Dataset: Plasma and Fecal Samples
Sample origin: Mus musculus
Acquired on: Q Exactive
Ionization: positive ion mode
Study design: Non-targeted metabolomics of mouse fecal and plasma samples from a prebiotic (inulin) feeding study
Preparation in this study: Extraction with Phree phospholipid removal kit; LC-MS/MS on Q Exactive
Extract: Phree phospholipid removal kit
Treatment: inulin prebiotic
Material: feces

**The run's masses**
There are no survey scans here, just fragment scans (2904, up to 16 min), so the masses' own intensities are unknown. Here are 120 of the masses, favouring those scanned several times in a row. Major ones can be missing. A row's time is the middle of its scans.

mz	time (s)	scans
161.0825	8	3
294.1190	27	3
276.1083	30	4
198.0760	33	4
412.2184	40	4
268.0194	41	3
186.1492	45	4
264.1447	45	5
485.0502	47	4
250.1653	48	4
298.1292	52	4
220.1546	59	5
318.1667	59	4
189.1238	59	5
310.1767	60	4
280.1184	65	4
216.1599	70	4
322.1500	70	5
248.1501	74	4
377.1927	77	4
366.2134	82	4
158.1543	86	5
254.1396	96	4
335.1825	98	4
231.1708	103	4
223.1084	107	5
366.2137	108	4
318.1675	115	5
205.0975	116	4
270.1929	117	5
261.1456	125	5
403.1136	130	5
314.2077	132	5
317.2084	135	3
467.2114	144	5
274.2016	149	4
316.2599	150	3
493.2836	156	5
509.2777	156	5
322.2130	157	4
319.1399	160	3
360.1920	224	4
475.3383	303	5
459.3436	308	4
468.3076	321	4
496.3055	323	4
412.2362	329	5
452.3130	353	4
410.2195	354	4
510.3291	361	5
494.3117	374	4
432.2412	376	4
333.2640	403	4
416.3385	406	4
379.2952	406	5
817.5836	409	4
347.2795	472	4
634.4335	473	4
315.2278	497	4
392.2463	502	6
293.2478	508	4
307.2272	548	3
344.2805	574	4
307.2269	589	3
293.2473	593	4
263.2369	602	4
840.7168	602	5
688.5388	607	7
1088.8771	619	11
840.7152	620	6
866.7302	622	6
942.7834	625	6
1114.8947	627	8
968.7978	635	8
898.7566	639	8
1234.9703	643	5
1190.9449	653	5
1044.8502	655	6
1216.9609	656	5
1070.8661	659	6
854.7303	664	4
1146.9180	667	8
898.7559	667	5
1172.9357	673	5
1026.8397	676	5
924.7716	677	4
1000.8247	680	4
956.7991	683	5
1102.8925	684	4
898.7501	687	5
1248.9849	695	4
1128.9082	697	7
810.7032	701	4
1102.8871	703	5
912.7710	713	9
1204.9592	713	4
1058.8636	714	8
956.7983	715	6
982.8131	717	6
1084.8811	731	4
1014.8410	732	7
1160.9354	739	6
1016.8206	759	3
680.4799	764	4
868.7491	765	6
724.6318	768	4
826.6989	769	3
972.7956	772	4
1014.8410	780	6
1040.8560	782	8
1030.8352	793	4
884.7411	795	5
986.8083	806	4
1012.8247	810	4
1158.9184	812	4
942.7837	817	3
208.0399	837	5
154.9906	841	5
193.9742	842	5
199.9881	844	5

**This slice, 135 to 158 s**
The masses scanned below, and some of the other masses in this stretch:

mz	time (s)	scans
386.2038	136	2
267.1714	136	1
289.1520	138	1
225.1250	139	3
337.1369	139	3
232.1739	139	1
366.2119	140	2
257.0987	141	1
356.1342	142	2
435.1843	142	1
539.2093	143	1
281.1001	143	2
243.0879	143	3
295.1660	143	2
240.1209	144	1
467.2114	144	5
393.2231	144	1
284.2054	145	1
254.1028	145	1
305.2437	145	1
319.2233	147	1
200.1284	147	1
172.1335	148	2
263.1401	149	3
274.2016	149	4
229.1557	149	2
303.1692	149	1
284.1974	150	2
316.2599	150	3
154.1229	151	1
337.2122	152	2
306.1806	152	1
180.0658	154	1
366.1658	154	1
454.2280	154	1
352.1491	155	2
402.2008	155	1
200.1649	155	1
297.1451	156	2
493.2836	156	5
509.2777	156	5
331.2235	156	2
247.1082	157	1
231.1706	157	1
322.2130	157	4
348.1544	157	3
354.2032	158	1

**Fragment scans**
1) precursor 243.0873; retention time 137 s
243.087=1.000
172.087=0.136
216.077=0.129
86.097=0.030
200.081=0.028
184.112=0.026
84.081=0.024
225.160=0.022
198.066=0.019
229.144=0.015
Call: [M+H]+ of C12H10N4O2; probably lumichrome, Cc1cc2nc3[nH]c(=O)[nH]c(=O)c3nc2cc1C or a near isomer. Class: Pteridines and derivatives.
Possible structures for C12H10N4O2 [M+H]+ (probability): lumichrome, Cc1cc2nc3[nH]c(=O)[nH]c(=O)c3nc2cc1C 35%; 8,9-dimethyl-1H-pyrimido[5,4-c]cinnoline-2,4-dione, Cc1cc2nnc3c(=O)[nH]c(=O)[nH]c3c2cc1C 5%; none of these 60%
Annotated peaks: 172.087 = C10H10N3+ (loss of C2HNO2); 198.066 = C11H8N3O+ (loss of CH3NO); 200.081 = C11H10N3O+ (loss of HNCO); 216.077 = C11H10N3O2+ (loss of HCN); 243.087 = precursor

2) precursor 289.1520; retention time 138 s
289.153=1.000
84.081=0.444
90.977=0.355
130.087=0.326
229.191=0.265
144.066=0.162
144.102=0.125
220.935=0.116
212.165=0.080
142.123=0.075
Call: Tentatively COc1cc(CCC(=O)NCCCCN)ccc1O (C14H22N2O3, [M+Na]+). Class: Phenols. This ion alone may not settle the call.
Annotated peaks: 84.081 = C5H10N+; 130.087 = C6H12NO2+; 142.123 = C8H16NO+; 144.066 = C6H10NO3+; 144.102 = C7H14NO2+; 212.165 = C12H22NO2+ (loss of C2NNaO); 289.153 = precursor

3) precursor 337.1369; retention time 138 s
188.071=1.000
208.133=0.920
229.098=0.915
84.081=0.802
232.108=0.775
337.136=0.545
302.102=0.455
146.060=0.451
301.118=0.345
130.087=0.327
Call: Likely metal adduct ion.

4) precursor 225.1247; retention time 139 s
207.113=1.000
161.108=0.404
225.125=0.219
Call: Ion C11H17N2O3+, likely [M+H]+ of C11H16N2O3; structure open. This scan alone may not settle the call.
Annotated peaks: 161.108 = C10H13N2+ (loss of CH2O2 + H2O); 207.113 = C11H15N2O2+ (loss of H2O); 225.125 = precursor

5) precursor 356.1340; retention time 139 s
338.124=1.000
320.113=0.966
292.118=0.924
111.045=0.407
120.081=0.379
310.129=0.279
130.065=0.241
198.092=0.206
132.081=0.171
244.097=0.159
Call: Ion C16H22NO8+, likely [M+H]+ of C16H21NO8; structure open. Class: Carboxylic acids and derivatives.
Possible structures for C16H21NO8 [M+H]+ (probability): COC1C(C(=O)NC(Cc2ccccc2)C(=O)O)OC(O)C(O)C1O (in silico) 10%; COC1C(O)OC(C(=O)NC(Cc2ccccc2)C(=O)O)C(O)C1O (in silico) 3%; none of these 87%
Annotated peaks: 111.045 = C6H7O2+; 120.081 = C8H10N+; 130.065 = C9H8N+; 132.081 = C9H10N+; 198.092 = C13H12NO+; 244.097 = C14H14NO3+; 292.118 = C15H18NO5+ (loss of CH2O2 + H2O); 310.129 = C15H20NO6+ (loss of CH2O2); 320.113 = C16H18NO6+ (loss of 2 H2O); 338.124 = C16H20NO7+ (loss of H2O)

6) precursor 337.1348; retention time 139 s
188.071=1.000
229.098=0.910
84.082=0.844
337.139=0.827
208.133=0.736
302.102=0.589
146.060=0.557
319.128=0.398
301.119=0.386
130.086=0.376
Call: Likely metal adduct ion.

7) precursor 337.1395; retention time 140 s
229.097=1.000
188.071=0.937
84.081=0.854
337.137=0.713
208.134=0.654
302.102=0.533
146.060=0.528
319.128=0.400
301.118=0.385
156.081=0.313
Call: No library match. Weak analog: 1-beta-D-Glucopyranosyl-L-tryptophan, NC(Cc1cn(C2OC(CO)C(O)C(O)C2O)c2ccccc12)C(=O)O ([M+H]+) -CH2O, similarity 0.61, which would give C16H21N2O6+. Ranked ion formulas (unconfirmed): C16H21N2O6+ 0.79. If right, neutral C16H20N2O6, [M+H]+. Assuming C16H21N2O6+: fragment formulas: 319.128 C16H19N2O5+, 302.102 C16H16NO5+, 301.118 C16H17N2O4+, 229.097 C13H13N2O2+, 208.134 C12H18NO2+, 188.071 C11H10NO2+, 156.081 C11H10N+, 146.060 C9H8NO+, 84.081 C5H10N+. Mass differences fit H2O to 319.128, H2O + NH3 to 302.102, 2 H2O to 301.118.

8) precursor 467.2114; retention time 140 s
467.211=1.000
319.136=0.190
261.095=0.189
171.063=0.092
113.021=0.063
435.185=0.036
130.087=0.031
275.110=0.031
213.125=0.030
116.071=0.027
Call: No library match. No confident formula. Mass differences fit CH4O to 435.185. Low-mass fragments fit 116.071 C5H10NO2+.

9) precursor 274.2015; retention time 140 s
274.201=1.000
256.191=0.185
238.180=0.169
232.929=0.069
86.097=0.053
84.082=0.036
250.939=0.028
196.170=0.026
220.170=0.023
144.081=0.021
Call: Ion C14H28NO4+, likely [M+H]+ of C14H27NO4; structure open.
Annotated peaks: 84.082 = C5H10N+; 86.097 = C5H12N+; 144.081 = C10H10N+; 196.170 = C12H22NO+ (loss of C2H6O3); 220.170 = C14H22NO+ (loss of 3 H2O); 238.180 = C14H24NO2+ (loss of 2 H2O); 256.191 = C14H26NO3+ (loss of H2O); 274.201 = precursor

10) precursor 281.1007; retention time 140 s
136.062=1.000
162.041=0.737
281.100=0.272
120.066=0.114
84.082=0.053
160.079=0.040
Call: Tentatively 3-hydroxy-2-(7H-purin-6-ylcarbamoylamino)butanoic acid, CC(O)C(NC(=O)Nc1ncnc2nc[nH]c12)C(=O)O (C10H12N6O4, [M+H]+).
Possible structures for C10H12N6O4 [M+H]+ (probability): 3-hydroxy-2-(7H-purin-6-ylcarbamoylamino)butanoic acid, CC(O)C(NC(=O)Nc1ncnc2nc[nH]c12)C(=O)O 64%; none of these 36%
Annotated peaks: 84.082 = C5H10N+; 120.066 = C4H10NO3+; 136.062 = C5H6N5+; 162.041 = C6H4N5O+; 281.100 = precursor

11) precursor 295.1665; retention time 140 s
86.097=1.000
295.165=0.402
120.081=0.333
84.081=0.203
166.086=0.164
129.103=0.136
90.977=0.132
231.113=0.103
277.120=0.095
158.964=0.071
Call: Tentatively H-Leu-Tyr-OH, CC(C)CC(N)C(=O)NC(Cc1ccc(O)cc1)C(=O)O or a related isomer (C15H22N2O4, [M+H]+). Class: Carboxylic acids and derivatives.
Annotated peaks: 84.081 = C5H10N+; 86.097 = C5H12N+; 120.081 = C8H10N+; 129.103 = C6H13N2O+; 166.086 = C9H12NO2+; 231.113 = C13H15N2O2+; 295.165 = precursor

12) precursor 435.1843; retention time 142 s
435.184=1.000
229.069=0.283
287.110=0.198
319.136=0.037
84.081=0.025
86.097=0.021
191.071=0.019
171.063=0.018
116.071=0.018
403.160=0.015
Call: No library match. No confident formula. Low-mass fragments fit 116.071 C5H10NO2+, 86.097 C5H12N+, 84.081 C5H10N+.

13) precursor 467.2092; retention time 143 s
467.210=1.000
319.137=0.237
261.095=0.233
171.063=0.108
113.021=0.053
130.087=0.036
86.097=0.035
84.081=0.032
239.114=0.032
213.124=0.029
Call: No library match. No confident formula. Low-mass fragments fit 86.097 C5H12N+, 84.081 C5H10N+.

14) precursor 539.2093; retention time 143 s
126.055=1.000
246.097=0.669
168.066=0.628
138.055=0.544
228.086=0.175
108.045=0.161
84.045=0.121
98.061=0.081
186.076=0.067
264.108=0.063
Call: (DAG)(NAM)-None, C21H34N2O14, [M+H]+, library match (level 2). SMILES CC(=O)NC1C(OC2C(CO)OC(O)C(NC(C)=O)C2OC(C)C(=O)O)OC(COC(C)=O)C(O)C1O. (Organic oxygen compounds / Organooxygen compounds).
Annotated peaks: 84.045 = C4H6NO+; 108.045 = C6H6NO+; 126.055 = C6H8NO2+; 138.055 = C7H8NO2+; 168.066 = C8H10NO3+; 228.086 = C10H14NO5+; 246.097 = C10H16NO6+ from *C1OC(COC(C)=O)C(O)C(O)C1NC(C)=O

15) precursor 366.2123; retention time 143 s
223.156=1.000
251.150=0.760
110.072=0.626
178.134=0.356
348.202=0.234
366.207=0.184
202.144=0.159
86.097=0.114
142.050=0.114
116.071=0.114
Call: Ion formula probably C17H28N5O4+. This scan alone may not settle the call.
Possible structures for C17H27N5O4 [M+H]+ (probability): CC(C)CC(N)C(=O)NC(Cc1cnc[nH]1)C(=O)N1CCCC1C(=O)O 21%; CCC(C)C(N)C(=O)NC(Cc1cnc[nH]1)C(=O)N1CCCC1C(=O)O 9%; none of these 70%
Annotated peaks: 86.097 = C5H12N+; 110.072 = C5H8N3+; 116.071 = C5H10NO2+; 142.050 = C6H8NO3+; 178.134 = C10H16N3+; 202.144 = C10H20NO3+; 223.156 = C11H19N4O+; 251.150 = C12H19N4O2+

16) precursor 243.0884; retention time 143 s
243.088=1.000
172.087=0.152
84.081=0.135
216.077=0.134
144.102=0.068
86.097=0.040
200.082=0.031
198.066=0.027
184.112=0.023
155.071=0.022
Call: Tentatively lumichrome, Cc1cc2nc3[nH]c(=O)[nH]c(=O)c3nc2cc1C (C12H10N4O2, [M+H]+).

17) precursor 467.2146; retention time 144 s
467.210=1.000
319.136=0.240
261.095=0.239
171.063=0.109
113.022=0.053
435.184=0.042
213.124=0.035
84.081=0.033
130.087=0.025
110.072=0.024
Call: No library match. No confident formula. Low-mass fragments fit 84.081 C5H10N+.

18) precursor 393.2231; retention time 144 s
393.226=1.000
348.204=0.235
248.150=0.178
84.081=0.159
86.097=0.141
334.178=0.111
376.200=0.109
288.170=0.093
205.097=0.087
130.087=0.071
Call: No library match. Ranked ion formulas (unconfirmed): C17H33N2O8+ 0.79. Assuming C17H33N2O8+: assigned ions: 348.204 C16H30NO7+, 248.150 C11H22NO5+, 205.097 C11H13N2O2+, 130.087 C6H12NO2+, 86.097 C5H12N+, 84.081 C5H10N+. Mass differences fit CH3NO to 348.204.

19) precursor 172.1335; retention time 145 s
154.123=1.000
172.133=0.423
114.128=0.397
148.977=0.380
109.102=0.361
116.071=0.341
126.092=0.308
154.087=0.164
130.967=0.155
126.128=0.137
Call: Ion C9H18NO2+, likely [M+H]+ of C9H17NO2; structure open.
Annotated peaks: 109.102 = C8H13+ (loss of CH5NO2); 114.128 = C7H16N+ (loss of C2H2O2); 116.071 = C5H10NO2+ (loss of C4H8); 126.092 = C7H12NO+ (loss of C2H6O); 126.128 = C8H16N+ (loss of CH2O2); 154.123 = C9H16NO+ (loss of H2O); 172.133 = precursor

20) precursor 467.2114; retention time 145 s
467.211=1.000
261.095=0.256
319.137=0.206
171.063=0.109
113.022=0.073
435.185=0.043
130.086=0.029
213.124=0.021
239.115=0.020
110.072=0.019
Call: Ion formula probably C18H36NaO12+.
Annotated peaks: 113.022 = C3H6NaO3+; 171.063 = C6H12NaO4+; 261.095 = C9H18NaO7+; 319.137 = C12H24NaO8+; 435.185 = C17H32NaO11+ (loss of CH4O); 467.211 = precursor

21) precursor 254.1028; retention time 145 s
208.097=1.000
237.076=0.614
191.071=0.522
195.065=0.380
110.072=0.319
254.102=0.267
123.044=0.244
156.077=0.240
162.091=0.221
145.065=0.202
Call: Composition C12H16NO5+; not identified further. Class: Carboxylic acids and derivatives.
Annotated peaks: 123.044 = C7H7O2+; 145.065 = C10H9O+; 162.091 = C10H12NO+ (loss of C2H4O4); 191.071 = C11H11O3+ (loss of CH5NO2); 195.065 = C10H11O4+ (loss of C2H5NO); 208.097 = C11H14NO3+ (loss of CH2O2); 237.076 = C12H13O5+ (loss of NH3); 254.102 = precursor

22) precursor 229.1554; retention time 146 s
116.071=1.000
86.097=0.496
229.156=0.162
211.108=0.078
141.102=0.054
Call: Tentatively H-Ile-Pro-OH, CCC(C)C(N)C(=O)N1CCCC1C(=O)O or a related isomer (C11H20N2O3, [M+H]+). Class: Carboxylic acids and derivatives.
Possible structures for C11H20N2O3 [M+H]+ (probability): H-Ile-Pro-OH, CCC(C)C(N)C(=O)N1CCCC1C(=O)O 18%; Leucylproline, CC(C)CC(N)C(=O)N1CCCC1C(=O)O 14%; none of these 68%
Annotated peaks: 86.097 = C5H12N+; 116.071 = C5H10NO2+; 141.102 = C7H13N2O+ (loss of C4H8O2); 229.156 = precursor

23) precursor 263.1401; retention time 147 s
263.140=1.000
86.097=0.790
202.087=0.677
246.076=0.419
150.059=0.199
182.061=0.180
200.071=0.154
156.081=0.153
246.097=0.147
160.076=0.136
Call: Ion C14H19N2O3+, likely [M+H]+ of C14H18N2O3; structure open.
Annotated peaks: 86.097 = C5H12N+; 156.081 = C11H10N+; 160.076 = C10H10NO+; 182.061 = C12H8NO+; 200.071 = C12H10NO2+; 202.087 = C12H12NO2+ (loss of C2H7NO); 263.140 = precursor

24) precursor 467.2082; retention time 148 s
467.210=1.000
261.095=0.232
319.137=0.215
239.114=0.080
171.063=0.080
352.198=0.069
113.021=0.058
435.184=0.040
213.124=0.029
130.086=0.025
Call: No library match. No confident formula. Mass differences fit CH4O to 435.184.

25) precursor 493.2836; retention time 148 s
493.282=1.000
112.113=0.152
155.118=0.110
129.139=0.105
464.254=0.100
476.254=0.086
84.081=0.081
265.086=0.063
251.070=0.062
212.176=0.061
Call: Tentatively O=C1C2c3cc(ccc3OC2c2ccc(O)cc2)C2CC(O)=NCCCN1CCCCNCCCN2 or a related isomer (C28H36N4O4, [M+H]+). Class: 2-arylbenzofuran flavonoids.
Possible structures for C28H36N4O4 [M+H]+ (probability): O=C1C2c3cc(ccc3OC2c2ccc(O)cc2)C2CC(O)=NCCCN1CCCCNCCCN2 42%; O=C1CC2NCCCNCCCCN(CCCN1)C(=O)C1c3c(cccc32)OC1c1ccc(O)cc1 13%; O=C1CC2NCCCNCCCCN(CCCN1)C(=O)C=Cc1ccc(O)c(c1)Oc1ccc2cc1 6%; none of these 39%
Annotated peaks: 84.081 = C5H10N+; 112.113 = C7H14N+; 129.139 = C7H17N2+; 155.118 = C8H15N2O+; 212.176 = C11H22N3O+; 251.070 = C16H11O3+; 265.086 = C17H13O3+; 464.254 = C27H34N3O4+ (loss of CH3N); 476.254 = C28H34N3O4+ (loss of NH3); 493.282 = precursor

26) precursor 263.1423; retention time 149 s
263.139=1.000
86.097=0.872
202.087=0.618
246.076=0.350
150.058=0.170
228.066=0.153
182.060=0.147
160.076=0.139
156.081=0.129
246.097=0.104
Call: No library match. No confident formula. Low-mass fragments fit 86.097 C5H12N+.

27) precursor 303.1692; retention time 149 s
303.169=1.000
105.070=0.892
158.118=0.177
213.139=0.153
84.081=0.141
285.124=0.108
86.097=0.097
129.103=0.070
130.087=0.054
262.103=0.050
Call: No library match. Ranked ion formulas (unconfirmed): C17H23N2O3+ 0.10. Low-mass fragments fit 130.087 C6H12NO2+, 105.070 C8H9+, 86.097 C5H12N+, 84.081 C5H10N+.

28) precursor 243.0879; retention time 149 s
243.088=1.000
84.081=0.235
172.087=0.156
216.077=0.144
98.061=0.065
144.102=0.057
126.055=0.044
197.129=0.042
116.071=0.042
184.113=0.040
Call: Composition C12H11N4O2+; not identified further.

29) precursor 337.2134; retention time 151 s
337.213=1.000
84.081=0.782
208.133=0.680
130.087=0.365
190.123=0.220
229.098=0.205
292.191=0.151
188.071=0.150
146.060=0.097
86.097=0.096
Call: Ion formula probably C18H29N2O4+.
Annotated peaks: 84.081 = C5H10N+; 86.097 = C5H12N+; 130.087 = C6H12NO2+; 146.060 = C9H8NO+; 190.123 = C12H16NO+; 208.133 = C12H18NO2+; 292.191 = C17H26NO3+ (loss of CH3NO); 337.213 = precursor

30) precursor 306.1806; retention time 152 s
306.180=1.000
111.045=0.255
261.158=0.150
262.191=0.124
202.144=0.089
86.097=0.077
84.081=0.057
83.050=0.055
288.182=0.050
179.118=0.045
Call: Ion C14H25N3NaO3+, likely [M+Na]+ of C14H25N3O3; structure open. This ion alone may not settle the call.
Annotated peaks: 83.050 = C5H7O+; 84.081 = C5H10N+; 86.097 = C5H12N+; 111.045 = C6H7O2+; 179.118 = C10H15N2O+; 202.144 = C10H20NO3+; 261.158 = C13H22N2NaO2+ (loss of CH3NO); 306.180 = precursor

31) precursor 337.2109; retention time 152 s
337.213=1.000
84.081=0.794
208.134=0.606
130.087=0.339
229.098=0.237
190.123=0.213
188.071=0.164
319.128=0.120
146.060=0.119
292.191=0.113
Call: Ion formula probably C18H29N2O4+.
Annotated peaks: 84.081 = C5H10N+; 130.087 = C6H12NO2+; 146.060 = C9H8NO+; 190.123 = C12H16NO+; 208.134 = C12H18NO2+; 292.191 = C17H26NO3+ (loss of CH3NO); 337.213 = precursor

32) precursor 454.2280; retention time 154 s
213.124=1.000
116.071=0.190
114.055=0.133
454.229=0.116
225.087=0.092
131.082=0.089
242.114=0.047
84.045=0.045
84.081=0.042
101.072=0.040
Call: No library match. Ranked ion formulas (unconfirmed): C20H32N5O7+ 0.10. Low-mass fragments fit 131.082 C5H11N2O2+, 116.071 C5H10NO2+, 114.055 C5H8NO2+.

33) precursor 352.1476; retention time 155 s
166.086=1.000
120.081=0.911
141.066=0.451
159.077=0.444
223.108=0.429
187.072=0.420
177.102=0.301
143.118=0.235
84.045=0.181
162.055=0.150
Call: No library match. Ranked ion formulas (unconfirmed): C14H23N3NaO6+ 0.10. Low-mass fragments fit 159.077 C6H11N2O3+, 141.066 C6H9N2O2+, 120.081 C8H10N+, 84.045 C4H6NO+.

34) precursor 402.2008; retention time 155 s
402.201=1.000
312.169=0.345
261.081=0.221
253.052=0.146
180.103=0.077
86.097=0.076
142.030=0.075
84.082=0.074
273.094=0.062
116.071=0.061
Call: Ion formula probably C19H29N3NaO5+. This ion alone may not settle the call.
Annotated peaks: 84.082 = C5H10N+; 86.097 = C5H12N+; 116.071 = C5H10NO2+; 180.103 = C10H14NO2+; 312.169 = C16H23N3NaO2+ (loss of C3H6O3); 402.201 = precursor

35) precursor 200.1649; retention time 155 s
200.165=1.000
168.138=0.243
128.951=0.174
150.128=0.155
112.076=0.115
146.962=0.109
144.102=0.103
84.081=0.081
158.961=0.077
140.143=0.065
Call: Ion formula probably C11H22NO2+.
Annotated peaks: 84.081 = C5H10N+; 112.076 = C6H10NO+ (loss of C5H12O); 140.143 = C9H18N+ (loss of C2H4O2); 144.102 = C7H14NO2+ (loss of C4H8); 150.128 = C10H16N+; 168.138 = C10H18NO+ (loss of CH4O); 200.165 = precursor

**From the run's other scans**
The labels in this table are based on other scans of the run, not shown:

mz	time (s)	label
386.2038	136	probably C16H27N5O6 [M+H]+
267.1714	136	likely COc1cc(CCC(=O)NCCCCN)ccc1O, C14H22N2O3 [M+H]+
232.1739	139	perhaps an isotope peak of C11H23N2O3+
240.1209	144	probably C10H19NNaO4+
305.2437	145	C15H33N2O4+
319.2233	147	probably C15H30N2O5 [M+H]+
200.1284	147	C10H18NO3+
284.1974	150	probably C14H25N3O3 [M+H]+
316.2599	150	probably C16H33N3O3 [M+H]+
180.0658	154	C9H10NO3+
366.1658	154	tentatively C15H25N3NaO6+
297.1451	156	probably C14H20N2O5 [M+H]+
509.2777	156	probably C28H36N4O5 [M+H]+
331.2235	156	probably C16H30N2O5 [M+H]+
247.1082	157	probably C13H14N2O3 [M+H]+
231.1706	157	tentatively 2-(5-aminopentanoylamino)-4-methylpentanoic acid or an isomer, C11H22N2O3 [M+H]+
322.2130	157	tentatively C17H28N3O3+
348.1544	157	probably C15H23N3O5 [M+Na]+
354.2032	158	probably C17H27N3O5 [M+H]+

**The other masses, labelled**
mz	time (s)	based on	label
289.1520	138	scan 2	tentatively COc1cc(CCC(=O)NCCCCN)ccc1O, C14H22N2O3 [M+Na]+
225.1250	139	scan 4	probably C11H16N2O3 [M+H]+
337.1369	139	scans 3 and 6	probably a metal adduct ion
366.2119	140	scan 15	tentatively C17H28N5O4+
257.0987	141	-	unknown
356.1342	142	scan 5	probably C16H21NO8 [M+H]+
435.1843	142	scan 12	unknown
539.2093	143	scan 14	putatively (DAG)(NAM)-None, C21H34N2O14 [M+H]+
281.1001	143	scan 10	tentatively 3-hydroxy-2-(7H-purin-6-ylcarbamoylamino)butanoic acid, C10H12N6O4 [M+H]+
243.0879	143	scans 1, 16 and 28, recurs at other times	likely lumichrome or an isomer, C12H10N4O2 [M+H]+ (perhaps background, or a peak's tail)
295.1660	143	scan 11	tentatively H-Leu-Tyr-OH or an isomer, C15H22N2O4 [M+H]+
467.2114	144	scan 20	tentatively C18H36NaO12+
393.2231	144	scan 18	unknown
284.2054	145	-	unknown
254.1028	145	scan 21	C12H16NO5+
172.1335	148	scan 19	probably C9H17NO2 [M+H]+
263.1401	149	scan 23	probably C14H18N2O3 [M+H]+
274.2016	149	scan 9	probably C14H27NO4 [M+H]+
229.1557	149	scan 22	tentatively H-Ile-Pro-OH or an isomer, C11H20N2O3 [M+H]+
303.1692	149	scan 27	unknown
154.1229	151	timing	probably [M+H-H2O]+ of the molecule that gives 172.1335 (C9H17NO2)
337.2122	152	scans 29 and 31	tentatively C18H29N2O4+
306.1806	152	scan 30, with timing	probably [M+Na]+ of the molecule that gives 284.1974 (C14H25N3O3)
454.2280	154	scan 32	unknown
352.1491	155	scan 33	unknown
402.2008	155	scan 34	tentatively C19H29N3NaO5+
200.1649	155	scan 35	tentatively C11H22NO2+
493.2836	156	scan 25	tentatively O=C1C2c3cc(ccc3OC2c2ccc(O)cc2)C2CC(O)=NCCCN1CCCCNCCCN2 or an isomer, C28H36N4O4 [M+H]+

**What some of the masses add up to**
- At 148 s, 2 masses probably come from one molecule, C9H17NO2: 172.1335 [M+H]+ and 154.1229 [M+H-H2O]+.
- At 150 s, 2 masses probably come from one molecule, C14H25N3O3: 284.1974 [M+H]+ and 306.1806 [M+Na]+.